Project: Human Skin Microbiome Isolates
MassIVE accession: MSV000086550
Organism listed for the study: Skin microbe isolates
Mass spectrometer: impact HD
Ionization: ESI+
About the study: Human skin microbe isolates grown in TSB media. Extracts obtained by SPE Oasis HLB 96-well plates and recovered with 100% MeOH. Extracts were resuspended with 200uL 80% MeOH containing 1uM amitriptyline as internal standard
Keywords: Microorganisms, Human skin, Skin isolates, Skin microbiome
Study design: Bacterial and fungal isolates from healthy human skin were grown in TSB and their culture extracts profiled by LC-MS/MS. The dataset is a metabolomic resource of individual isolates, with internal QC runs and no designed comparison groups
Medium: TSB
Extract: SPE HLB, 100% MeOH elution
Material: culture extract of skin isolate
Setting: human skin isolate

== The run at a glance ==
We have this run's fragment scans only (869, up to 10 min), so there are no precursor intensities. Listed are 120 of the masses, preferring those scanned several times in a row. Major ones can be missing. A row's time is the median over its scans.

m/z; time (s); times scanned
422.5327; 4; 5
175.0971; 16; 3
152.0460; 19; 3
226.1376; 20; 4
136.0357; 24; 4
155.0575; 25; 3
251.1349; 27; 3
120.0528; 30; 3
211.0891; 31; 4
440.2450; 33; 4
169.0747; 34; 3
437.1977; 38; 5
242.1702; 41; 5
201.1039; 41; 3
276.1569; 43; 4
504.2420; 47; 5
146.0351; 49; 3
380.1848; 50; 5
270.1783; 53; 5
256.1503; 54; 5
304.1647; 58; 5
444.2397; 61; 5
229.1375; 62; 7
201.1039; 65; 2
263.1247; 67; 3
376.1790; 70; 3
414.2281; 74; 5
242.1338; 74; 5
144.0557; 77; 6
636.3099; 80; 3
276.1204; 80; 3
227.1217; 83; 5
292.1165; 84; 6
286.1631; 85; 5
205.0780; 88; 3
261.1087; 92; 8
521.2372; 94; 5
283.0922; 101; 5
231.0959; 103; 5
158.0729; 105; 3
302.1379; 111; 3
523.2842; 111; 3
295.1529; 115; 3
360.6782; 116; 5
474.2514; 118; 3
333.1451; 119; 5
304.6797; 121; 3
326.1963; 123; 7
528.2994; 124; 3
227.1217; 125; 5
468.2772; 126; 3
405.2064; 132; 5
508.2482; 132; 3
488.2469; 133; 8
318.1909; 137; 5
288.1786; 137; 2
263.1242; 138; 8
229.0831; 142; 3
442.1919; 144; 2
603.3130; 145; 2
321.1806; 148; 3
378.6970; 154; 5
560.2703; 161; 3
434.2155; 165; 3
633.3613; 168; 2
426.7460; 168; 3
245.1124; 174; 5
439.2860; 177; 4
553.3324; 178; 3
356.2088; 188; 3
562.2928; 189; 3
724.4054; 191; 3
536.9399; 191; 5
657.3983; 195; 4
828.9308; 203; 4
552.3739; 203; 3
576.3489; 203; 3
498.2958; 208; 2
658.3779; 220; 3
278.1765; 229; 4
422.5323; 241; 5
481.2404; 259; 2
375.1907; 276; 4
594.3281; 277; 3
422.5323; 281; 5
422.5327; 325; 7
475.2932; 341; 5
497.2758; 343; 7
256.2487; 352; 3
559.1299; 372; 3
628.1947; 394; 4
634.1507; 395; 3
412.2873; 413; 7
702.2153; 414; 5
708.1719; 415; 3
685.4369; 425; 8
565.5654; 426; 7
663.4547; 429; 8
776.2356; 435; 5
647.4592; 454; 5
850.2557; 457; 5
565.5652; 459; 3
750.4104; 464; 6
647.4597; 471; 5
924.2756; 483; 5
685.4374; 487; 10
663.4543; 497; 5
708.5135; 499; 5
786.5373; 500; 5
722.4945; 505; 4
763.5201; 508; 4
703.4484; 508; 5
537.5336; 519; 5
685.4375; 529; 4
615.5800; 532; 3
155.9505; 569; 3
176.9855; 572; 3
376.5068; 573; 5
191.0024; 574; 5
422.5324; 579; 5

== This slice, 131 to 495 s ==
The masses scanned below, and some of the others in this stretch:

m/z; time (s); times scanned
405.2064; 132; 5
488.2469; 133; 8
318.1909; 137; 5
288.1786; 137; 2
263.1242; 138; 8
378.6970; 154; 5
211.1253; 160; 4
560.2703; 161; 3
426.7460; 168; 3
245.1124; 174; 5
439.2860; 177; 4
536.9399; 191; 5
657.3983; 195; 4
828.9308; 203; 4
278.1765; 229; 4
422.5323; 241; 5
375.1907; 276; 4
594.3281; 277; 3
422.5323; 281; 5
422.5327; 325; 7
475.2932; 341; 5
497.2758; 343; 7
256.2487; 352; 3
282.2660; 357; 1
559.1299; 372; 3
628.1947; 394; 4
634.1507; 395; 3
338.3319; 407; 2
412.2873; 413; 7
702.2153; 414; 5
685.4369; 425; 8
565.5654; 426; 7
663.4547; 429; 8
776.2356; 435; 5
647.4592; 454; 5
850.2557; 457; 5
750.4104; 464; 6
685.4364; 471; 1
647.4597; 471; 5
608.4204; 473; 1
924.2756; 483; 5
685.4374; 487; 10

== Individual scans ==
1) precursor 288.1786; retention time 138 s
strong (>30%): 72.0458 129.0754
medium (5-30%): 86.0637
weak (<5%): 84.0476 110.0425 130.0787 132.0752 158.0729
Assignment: Likely magnesium adduct ion: MgC13H28O5+. Estimated probability 0.64.

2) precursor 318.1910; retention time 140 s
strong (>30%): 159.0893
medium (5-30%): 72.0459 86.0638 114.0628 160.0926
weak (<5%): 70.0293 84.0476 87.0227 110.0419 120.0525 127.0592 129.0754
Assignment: Tentative formulas, best first: C15H28NO6+, score 0.09. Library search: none.

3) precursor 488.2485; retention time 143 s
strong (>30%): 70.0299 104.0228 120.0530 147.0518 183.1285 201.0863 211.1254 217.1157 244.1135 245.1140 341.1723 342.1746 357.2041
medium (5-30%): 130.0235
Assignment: Formula: undetermined. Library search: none.

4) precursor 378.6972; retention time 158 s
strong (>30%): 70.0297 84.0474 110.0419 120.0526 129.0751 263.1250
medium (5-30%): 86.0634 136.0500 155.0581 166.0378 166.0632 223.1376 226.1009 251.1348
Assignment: Low-mass fragments fit 136.0500 C6H6N3O+. Formula: undetermined. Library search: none.

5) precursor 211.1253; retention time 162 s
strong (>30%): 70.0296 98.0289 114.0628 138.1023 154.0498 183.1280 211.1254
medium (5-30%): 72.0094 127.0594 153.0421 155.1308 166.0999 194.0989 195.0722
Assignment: Losses from the precursor: NH3 to 194.0989. Formula: undetermined. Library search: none.

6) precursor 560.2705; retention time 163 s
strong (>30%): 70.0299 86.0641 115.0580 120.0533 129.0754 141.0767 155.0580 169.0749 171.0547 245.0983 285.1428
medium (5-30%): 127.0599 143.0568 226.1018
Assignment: Low-mass fragments fit 141.0767 C5H9N4O+. Formula: undetermined. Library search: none.

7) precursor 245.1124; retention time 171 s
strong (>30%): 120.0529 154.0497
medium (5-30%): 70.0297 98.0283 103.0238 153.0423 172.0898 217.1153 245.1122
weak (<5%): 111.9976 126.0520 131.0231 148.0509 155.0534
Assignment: Losses from the precursor: C3H9NO2 to 154.0497. Low-mass fragments fit 154.0497 C7H8NO3+. Formula: undetermined. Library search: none.

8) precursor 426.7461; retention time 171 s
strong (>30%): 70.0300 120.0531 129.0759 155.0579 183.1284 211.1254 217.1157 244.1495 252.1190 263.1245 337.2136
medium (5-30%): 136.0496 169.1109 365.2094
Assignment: Formula: undetermined. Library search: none.

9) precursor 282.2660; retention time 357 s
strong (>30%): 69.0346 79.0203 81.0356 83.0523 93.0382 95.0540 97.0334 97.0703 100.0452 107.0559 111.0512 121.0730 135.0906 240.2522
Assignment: Formula: undetermined. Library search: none.

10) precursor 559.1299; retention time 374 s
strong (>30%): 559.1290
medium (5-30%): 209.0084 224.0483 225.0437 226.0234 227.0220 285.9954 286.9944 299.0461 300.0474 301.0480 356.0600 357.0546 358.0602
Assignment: Tentative composition C26H25ClN6NaO3S+. A better scan would help confirm this. Estimated probability 0.69.
Candidates for C26H25ClN6O3S [M+Na]+, with the chance of each: N#CCCN(C1CCCC1)S(=O)(=O)c1ccc(Nc2ncc3c(n2)-c2ccc(Cl)cc2NC(=O)C3)cc1 (0.08) | [C-]#[N+]CCN(C1CCCC1)S(=O)(=O)c1ccc(Nc2ncc3c(n2)-c2ccc(Cl)cc2NC(=O)C3)cc1 (0.03) | not listed (0.89)
Annotated peaks: 559.1290: C26H25ClN6NaO3S+ precursor | 300.0474: C19H10NOS+ | 286.9944: C10H5ClN4NaO3+ | 209.0084: C7H7ClN2NaO2+

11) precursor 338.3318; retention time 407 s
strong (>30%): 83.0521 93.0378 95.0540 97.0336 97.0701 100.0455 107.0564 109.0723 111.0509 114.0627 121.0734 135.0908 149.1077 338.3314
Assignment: Formula: undetermined. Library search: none.

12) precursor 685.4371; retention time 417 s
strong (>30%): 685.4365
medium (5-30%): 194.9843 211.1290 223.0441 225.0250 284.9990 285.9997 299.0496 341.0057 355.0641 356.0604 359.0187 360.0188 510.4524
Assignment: The ion is C42H63NaO4P+. Another ion of the same compound would help confirm this.

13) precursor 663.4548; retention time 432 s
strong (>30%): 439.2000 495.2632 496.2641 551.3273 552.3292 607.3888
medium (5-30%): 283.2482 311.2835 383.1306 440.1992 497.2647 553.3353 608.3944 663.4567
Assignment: Neutral formula C42H63O4P ([M+H]+); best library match Tris(2,4-di-tert-butylphenyl)phosphate, SMILES CC(C)(C)c1ccc(OP(=O)(Oc2ccc(C(C)(C)C)cc2C(C)(C)C)Oc2ccc(C(C)(C)C)cc2C(C)(C)C)c(C(C)(C)C)c1. (Organic phosphoric acids and derivatives).
Annotated peaks: 663.4567: C42H64O4P+ precursor | 551.3273: C34H48O4P+

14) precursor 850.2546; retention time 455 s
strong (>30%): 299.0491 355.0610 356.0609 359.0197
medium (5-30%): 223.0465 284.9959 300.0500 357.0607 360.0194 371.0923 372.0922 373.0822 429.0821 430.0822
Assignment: Tentative composition C42H44NO18+. Another ion of the same compound would help confirm this. Estimated probability 0.77.
Annotated peaks: 430.0822: C13H20NO15+ | 429.0821: C21H17O10+ | 372.0922: C15H18NO10+ | 371.0923: C23H15O5+ | 360.0194: C12H10NO12+ | 357.0607: C18H13O8+ | 356.0609: C14H14NO10+ | 284.9959: C6H7NO12+•

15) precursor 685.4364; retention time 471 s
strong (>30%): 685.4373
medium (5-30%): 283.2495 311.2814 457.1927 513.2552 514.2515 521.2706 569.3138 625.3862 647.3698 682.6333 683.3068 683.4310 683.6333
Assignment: The ion is C42H63NaO4P+. Another ion of the same compound would help confirm this.

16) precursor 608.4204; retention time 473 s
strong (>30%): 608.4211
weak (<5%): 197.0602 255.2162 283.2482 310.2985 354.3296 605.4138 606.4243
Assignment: Tentative composition C31H64NO6P2+. A better scan would help confirm this.

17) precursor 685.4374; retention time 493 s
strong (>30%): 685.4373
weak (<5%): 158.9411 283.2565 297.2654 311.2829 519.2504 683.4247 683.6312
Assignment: The ion is C42H63NaO4P+. Another ion of the same compound would help confirm this.

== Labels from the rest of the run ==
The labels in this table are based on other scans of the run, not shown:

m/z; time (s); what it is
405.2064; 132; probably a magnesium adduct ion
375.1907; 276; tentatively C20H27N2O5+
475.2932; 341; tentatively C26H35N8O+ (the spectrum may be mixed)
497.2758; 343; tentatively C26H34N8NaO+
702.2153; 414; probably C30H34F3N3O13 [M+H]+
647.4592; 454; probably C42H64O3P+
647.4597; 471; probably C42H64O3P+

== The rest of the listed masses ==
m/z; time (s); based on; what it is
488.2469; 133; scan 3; unlabelled
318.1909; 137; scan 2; unlabelled
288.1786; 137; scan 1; probably a magnesium adduct ion
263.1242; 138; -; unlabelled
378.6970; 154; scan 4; unlabelled
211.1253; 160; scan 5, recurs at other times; unlabelled (perhaps background, or a peak's tail)
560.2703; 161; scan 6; unlabelled
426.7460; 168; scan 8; unlabelled
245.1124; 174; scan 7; unlabelled
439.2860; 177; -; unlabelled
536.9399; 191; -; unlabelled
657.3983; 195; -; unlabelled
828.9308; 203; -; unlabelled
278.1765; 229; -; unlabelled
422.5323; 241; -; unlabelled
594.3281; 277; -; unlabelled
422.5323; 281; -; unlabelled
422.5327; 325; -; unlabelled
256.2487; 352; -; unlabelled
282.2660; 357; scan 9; unlabelled
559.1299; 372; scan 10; tentatively C26H25ClN6NaO3S+
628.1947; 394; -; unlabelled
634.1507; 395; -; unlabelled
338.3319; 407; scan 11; unlabelled
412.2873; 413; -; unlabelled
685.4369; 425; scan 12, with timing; probably [M+Na]+ of the molecule that gives 663.4547 (putatively Tris(2,4-di-tert-butylphenyl)phosphate), usually a lab contaminant
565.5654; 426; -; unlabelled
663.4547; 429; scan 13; putatively Tris(2,4-di-tert-butylphenyl)phosphate, C42H63O4P [M+H]+, usually a lab contaminant
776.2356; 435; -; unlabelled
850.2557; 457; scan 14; tentatively C42H44NO18+
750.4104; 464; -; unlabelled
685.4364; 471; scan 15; probably C42H63NaO4P+
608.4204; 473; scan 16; tentatively C31H64NO6P2+
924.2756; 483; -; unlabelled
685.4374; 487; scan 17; probably C42H63NaO4P+

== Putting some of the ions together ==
- At 429 s, 2 masses probably come from one molecule, putatively Tris(2,4-di-tert-butylphenyl)phosphate (C42H63O4P), usually a lab contaminant: 663.4547 [M+H]+ and 685.4369 [M+Na]+.